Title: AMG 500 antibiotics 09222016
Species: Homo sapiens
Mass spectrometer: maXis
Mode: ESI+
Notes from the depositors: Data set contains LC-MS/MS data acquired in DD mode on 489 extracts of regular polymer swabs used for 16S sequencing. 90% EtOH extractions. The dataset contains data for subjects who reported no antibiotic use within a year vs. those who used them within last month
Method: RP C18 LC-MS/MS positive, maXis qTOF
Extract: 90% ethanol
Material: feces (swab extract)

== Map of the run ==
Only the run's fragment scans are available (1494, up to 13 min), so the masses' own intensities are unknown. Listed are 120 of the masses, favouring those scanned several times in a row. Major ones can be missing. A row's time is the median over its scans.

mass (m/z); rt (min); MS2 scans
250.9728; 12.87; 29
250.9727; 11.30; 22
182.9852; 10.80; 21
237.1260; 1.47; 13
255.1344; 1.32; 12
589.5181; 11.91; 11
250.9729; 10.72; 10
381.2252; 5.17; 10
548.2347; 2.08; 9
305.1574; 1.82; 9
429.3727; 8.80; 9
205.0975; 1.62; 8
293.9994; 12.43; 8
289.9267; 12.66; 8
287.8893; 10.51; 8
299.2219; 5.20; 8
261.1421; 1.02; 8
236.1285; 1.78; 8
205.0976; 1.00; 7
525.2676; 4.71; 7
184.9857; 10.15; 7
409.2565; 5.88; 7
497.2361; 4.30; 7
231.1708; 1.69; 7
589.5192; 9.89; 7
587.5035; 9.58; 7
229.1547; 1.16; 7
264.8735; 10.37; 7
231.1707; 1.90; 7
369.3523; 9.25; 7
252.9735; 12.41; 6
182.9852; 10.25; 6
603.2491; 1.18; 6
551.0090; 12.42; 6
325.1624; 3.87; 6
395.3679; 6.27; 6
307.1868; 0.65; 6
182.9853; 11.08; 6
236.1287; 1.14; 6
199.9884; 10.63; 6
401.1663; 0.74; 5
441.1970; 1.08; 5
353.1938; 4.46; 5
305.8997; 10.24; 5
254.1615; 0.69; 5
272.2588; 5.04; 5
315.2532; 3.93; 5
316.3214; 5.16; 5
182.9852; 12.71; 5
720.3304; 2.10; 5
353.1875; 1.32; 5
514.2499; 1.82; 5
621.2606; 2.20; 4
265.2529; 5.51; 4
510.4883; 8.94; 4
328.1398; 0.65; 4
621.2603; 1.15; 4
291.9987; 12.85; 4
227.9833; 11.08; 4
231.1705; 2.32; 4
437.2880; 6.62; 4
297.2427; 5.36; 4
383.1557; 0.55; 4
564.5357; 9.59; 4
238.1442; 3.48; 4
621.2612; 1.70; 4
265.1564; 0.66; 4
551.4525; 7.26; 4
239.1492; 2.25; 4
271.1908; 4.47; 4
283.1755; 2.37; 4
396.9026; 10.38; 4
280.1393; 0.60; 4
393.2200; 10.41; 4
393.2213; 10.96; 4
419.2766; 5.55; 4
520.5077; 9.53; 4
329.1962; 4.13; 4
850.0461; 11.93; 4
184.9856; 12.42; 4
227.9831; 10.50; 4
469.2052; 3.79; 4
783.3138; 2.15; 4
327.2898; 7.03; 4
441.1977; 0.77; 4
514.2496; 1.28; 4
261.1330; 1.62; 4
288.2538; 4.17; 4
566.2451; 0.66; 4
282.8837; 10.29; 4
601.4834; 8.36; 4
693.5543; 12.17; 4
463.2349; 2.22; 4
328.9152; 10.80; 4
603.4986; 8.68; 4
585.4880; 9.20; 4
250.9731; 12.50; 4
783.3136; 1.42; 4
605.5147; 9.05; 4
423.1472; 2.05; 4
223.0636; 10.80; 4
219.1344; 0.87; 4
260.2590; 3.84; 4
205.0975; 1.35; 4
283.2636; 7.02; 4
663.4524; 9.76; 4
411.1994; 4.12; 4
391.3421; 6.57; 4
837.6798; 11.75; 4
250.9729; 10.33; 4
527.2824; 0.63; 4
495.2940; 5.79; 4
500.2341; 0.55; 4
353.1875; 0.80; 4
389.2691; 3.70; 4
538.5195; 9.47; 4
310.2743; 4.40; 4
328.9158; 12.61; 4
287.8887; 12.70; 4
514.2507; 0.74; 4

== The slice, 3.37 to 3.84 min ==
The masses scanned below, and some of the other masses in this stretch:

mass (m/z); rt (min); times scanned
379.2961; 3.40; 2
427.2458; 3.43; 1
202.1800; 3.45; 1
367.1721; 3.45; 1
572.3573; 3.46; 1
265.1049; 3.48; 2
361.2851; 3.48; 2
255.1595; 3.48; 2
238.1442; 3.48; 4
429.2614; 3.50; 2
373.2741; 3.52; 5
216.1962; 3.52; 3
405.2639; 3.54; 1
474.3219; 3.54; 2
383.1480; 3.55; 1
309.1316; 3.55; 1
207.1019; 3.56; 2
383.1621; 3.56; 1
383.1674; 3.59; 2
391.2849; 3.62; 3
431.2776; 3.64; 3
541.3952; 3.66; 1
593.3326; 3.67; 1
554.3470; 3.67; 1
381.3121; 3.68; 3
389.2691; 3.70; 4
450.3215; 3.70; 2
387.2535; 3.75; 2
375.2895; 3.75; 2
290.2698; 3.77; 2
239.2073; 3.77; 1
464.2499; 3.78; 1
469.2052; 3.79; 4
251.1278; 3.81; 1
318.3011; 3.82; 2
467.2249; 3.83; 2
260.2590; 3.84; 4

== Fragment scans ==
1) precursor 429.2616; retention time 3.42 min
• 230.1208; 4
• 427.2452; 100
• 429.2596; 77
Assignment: Composition C24H38NaO5+; not identified further. Another ion of the same compound would help confirm this.

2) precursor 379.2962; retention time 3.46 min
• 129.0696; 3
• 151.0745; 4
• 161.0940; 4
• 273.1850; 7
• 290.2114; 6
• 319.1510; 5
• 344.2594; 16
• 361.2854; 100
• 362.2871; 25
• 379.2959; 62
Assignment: Ion formula probably C22H39N2O3+. A better scan would help confirm this.

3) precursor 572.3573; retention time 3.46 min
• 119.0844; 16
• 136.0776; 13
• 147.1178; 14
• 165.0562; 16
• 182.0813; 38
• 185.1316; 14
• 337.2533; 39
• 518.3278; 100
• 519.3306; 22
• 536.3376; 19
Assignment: Unknown.

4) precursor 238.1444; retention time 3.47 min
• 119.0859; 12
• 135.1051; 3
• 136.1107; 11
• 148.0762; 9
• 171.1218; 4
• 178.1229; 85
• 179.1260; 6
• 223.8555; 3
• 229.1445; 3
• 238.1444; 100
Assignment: Likely formula C13H19NO3 ([M+H]+, ion C13H20NO3+). A better scan would help confirm this. Estimated probability 0.82.
Annotated peaks: m/z 119.0859 C9H11+; m/z 148.0762 C9H10NO+ loss of C4H10O2; m/z 178.1229 C11H16NO+ loss of C2H4O2; m/z 238.1444 precursor

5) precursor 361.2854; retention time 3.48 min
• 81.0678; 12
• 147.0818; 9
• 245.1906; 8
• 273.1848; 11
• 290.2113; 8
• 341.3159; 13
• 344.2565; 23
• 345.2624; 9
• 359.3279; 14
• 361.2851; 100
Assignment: Ion formula probably C22H37N2O2+.

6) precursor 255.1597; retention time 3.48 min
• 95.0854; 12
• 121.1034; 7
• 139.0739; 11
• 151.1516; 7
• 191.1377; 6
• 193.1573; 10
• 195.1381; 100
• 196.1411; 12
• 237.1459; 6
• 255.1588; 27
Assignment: Likely formula C14H22O4 ([M+H]+, ion C14H23O4+). A better scan would help confirm this. Estimated probability 0.84.
Annotated peaks: m/z 95.0854 C7H11+; m/z 193.1573 C13H21O+ loss of CH2O3; m/z 195.1381 C12H19O2+ loss of C2H4O2; m/z 255.1588 precursor

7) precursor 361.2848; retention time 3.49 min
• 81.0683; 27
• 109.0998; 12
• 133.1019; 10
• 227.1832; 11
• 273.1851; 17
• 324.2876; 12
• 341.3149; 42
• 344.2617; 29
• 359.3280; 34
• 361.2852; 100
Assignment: No annotation.

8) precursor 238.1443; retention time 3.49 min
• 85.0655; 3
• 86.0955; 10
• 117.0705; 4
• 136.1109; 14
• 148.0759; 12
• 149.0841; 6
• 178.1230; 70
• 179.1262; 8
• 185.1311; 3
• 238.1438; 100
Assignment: Likely formula C13H19NO3 ([M+H]+, ion C13H20NO3+). A better scan would help confirm this. Estimated probability 0.82.
Annotated peaks: m/z 85.0655 C5H9O+; m/z 86.0955 C5H12N+; m/z 117.0705 C9H9+; m/z 136.1109 C9H14N+; m/z 148.0759 C9H10NO+ loss of C4H10O2; m/z 178.1230 C11H16NO+ loss of C2H4O2; m/z 238.1438 precursor

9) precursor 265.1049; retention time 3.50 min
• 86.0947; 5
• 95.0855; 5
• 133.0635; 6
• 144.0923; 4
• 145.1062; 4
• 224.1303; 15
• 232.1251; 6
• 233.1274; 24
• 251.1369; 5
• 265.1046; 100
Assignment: Low-mass fragments fit 95.0855 C7H11+.

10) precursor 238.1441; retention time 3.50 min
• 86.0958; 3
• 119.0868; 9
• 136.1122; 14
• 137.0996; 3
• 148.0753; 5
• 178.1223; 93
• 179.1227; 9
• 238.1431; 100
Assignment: Likely formula C13H19NO3 ([M+H]+, ion C13H20NO3+). A better scan would help confirm this. Estimated probability 0.83.
Annotated peaks: m/z 136.1122 C9H14N+; m/z 148.0753 C9H10NO+ loss of C4H10O2; m/z 178.1223 C11H16NO+ loss of C2H4O2; m/z 238.1431 precursor

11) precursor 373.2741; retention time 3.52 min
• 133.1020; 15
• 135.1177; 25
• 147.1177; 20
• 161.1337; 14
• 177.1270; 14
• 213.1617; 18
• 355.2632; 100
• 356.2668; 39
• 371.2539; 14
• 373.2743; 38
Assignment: Composition C24H37O3+; not identified further.

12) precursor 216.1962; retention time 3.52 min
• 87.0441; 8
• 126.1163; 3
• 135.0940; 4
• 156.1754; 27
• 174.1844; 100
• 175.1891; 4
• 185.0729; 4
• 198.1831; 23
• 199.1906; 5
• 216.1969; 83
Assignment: Neutral losses: C2H2O to 174.1844, C2H4O2 to 156.1754. Tentative formulas, best first: C12H26NO2+, score 0.83. If right, neutral C12H25NO2, [M+H]+. Under C12H26NO2+: assigned ions: 174.1844 C10H24NO+, 87.0441 C4H7O2+.

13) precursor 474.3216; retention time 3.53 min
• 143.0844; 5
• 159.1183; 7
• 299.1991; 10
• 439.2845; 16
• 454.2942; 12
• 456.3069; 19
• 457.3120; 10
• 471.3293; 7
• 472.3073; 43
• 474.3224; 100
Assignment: Ion formula probably C28H44NO5+.

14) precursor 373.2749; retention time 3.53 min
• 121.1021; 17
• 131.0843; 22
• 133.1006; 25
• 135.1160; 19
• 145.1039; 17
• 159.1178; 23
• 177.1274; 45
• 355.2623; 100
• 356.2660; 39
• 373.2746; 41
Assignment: Composition C24H37O3+; not identified further. Estimated probability 0.94.
Annotated peaks: m/z 131.0843 C10H11+; m/z 133.1006 C10H13+; m/z 135.1160 C10H15+; m/z 177.1274 C12H17O+; m/z 355.2623 C24H35O2+ loss of H2O; m/z 373.2746 precursor

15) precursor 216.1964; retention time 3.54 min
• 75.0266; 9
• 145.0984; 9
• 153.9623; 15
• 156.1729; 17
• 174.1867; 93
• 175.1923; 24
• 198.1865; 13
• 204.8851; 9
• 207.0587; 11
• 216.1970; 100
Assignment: Not annotated.

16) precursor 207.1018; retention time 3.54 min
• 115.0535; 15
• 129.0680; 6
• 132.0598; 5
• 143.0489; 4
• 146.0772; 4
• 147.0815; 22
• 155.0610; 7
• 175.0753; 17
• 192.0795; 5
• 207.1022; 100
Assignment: Likely formula C12H14O3 ([M+H]+, ion C12H15O3+).

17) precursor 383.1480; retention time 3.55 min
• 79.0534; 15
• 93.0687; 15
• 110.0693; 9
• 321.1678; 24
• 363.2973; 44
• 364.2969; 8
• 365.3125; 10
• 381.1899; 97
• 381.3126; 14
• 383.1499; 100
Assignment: Unknown.

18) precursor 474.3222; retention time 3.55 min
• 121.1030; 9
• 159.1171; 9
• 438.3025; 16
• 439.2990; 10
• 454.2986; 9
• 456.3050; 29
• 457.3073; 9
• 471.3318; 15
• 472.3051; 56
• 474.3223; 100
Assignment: Ion formula probably C28H44NO5+.

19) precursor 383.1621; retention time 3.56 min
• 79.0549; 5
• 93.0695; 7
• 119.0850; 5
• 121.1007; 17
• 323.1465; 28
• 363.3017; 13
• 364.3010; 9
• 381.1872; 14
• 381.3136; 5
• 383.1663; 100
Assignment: Low-mass fragments fit 121.1007 C9H13+, 119.0850 C9H11+, 93.0695 C7H9+.

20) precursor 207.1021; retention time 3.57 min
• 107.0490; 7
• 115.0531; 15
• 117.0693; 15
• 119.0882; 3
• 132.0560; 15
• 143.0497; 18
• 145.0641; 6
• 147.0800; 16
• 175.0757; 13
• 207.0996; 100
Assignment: Composition C12H15O3+; not identified further. A better scan would help confirm this. Estimated probability 0.96.
Annotated peaks: m/z 107.0490 C7H7O+; m/z 115.0531 C9H7+ loss of C3H8O3; m/z 117.0693 C9H9+ loss of C3H6O3; m/z 132.0560 C9H8O+•; m/z 143.0497 C10H7O+; m/z 145.0641 C10H9O+ loss of C2H6O2; m/z 147.0800 C10H11O+ loss of C2H4O2; m/z 175.0757 C11H11O2+ loss of CH4O; m/z 207.0996 precursor

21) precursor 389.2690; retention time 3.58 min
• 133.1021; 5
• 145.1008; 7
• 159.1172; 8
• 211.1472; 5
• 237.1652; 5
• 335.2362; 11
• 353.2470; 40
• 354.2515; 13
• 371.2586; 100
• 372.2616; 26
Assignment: Composition C24H37O4+; not identified further.

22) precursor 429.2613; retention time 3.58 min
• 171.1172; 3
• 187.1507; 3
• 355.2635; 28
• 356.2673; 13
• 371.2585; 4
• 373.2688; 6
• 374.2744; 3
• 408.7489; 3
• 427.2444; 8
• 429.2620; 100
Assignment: Ion formula probably C24H38NaO5+.

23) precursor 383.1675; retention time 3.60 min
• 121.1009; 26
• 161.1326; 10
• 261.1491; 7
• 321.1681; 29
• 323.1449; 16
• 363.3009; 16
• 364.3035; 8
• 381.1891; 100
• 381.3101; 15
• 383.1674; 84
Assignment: Likely formula C17H28O8 ([M+Na]+, ion C17H28NaO8+).

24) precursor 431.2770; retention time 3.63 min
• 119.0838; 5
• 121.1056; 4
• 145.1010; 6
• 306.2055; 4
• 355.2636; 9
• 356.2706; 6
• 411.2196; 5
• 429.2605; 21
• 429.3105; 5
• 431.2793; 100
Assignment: Low-mass fragments fit 145.1010 C11H13+.

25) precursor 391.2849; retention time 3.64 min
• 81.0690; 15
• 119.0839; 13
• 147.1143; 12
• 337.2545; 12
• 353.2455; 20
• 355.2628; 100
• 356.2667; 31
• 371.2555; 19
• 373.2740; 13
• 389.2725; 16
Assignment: Composition C24H39O4+; not identified further. A better scan would help confirm this.

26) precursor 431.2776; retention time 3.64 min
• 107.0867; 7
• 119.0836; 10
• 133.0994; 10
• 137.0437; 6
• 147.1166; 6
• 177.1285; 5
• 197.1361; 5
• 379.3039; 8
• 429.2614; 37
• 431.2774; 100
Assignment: Ion formula probably C24H40NaO5+. A better scan would help confirm this.

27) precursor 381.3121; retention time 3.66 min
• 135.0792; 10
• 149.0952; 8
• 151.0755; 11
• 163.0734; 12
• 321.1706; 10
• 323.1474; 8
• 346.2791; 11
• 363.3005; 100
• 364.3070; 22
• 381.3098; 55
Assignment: Ion formula probably C22H41N2O3+. The call may need more than this one scan. Estimated probability 0.51.
Annotated peaks: m/z 135.0792 C9H11O+; m/z 149.0952 C10H13O+; m/z 151.0755 C9H11O2+; m/z 363.3005 C22H39N2O2+ loss of H2O; m/z 364.3070 C22H40N2O2+•; m/z 381.3098 precursor

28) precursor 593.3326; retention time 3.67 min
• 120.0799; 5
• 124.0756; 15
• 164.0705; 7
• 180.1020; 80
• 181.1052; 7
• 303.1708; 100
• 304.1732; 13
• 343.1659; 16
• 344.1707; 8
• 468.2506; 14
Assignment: Composition C33H45N4O6+; not identified further.

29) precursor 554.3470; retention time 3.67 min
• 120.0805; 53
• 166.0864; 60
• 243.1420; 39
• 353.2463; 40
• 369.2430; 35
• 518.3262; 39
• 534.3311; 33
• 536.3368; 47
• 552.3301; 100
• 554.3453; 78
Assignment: Low-mass fragments fit 120.0805 C8H10N+.

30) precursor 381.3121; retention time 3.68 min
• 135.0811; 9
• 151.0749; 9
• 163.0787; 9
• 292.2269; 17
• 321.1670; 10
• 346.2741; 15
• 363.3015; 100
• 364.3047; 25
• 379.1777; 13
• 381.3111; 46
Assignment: Neutral losses: H2O to 363.3015, H2O + NH3 to 346.2741.

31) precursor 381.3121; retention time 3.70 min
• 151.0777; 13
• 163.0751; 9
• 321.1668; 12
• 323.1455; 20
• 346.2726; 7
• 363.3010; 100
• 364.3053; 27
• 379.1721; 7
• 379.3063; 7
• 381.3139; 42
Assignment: Neutral losses: H2O to 363.3010.

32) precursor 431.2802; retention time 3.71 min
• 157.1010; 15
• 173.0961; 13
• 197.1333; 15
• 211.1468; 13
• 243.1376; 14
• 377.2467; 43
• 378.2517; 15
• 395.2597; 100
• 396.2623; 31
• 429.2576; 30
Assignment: Neutral losses: 3 H2O to 377.2467. Low-mass fragments fit 157.1010 C12H13+.

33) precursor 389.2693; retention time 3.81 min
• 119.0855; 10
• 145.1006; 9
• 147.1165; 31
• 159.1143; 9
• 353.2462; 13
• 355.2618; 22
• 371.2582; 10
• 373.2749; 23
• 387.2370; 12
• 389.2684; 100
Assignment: Likely formula C24H36O4 ([M+H]+, ion C24H37O4+). Estimated probability 0.82. Likely class: Steroids and steroid derivatives.
Annotated peaks: m/z 119.0855 C9H11+; m/z 145.1006 C11H13+; m/z 147.1165 C11H15+; m/z 353.2462 C24H33O2+ loss of 2 H2O; m/z 371.2582 C24H35O3+ loss of H2O; m/z 389.2684 precursor
Structure candidates for C24H36O4 [M+H]+, most likely first: 20% 7alpha-hydroxy-3-oxochol-4-en-24-oate, CC(CCC(=O)O)C1CCC2C3C(O)CC4=CC(=O)CCC4(C)C3CCC12C; 11% 6beta-Hydroxy-3-oxochol-4-en-24-oic Acid, CC(CCC(=O)O)C1CCC2C3CC(O)C4=CC(=O)CCC4(C)C3CCC12C; 4% 3beta-Hydroxy-11-oxo-5beta-chol-8-en-24-oic Acid, CC(CCC(=O)O)C1CCC2C3=C(C(=O)CC21C)C1(C)CCC(O)CC1CC3; 65% none of these

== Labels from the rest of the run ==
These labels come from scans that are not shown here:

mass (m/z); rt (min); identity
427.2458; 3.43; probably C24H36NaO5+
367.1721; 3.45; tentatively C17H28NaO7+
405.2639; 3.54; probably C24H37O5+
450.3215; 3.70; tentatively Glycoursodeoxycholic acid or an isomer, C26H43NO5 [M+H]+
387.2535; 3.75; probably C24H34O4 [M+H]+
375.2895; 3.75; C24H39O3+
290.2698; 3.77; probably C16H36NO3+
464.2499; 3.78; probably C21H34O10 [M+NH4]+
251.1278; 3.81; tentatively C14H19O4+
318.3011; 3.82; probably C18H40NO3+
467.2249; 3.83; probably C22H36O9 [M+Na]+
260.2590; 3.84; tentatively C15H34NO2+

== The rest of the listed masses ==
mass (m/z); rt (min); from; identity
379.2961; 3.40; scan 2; tentatively C22H39N2O3+
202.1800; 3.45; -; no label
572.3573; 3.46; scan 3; no label
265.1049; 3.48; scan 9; no label
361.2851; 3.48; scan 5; tentatively C22H37N2O2+
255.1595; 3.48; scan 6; probably C14H22O4 [M+H]+
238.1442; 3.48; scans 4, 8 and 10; probably C13H19NO3 [M+H]+
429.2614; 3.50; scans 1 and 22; probably C24H38NaO5+
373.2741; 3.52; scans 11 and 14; probably C24H37O3+
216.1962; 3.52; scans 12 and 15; no label
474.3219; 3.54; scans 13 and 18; tentatively C28H44NO5+
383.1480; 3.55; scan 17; no label
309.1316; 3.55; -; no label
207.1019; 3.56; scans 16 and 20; probably C12H14O3 [M+H]+
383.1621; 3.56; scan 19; no label
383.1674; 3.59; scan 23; probably C17H28O8 [M+Na]+
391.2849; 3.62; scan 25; probably C24H39O4+
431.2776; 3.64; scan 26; tentatively C24H40NaO5+
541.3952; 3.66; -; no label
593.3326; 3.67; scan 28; probably C33H45N4O6+
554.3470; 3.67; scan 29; no label
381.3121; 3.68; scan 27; tentatively C22H41N2O3+
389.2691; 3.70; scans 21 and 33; probably C24H36O4 [M+H]+
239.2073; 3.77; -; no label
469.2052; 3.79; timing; probably [M+Na]+ of the molecule that gives 464.2499 (C21H34O10)

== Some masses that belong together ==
- At 3.78 min, 2 masses probably come from one molecule, C21H34O10: 464.2499 [M+NH4]+ and 469.2052 [M+Na]+.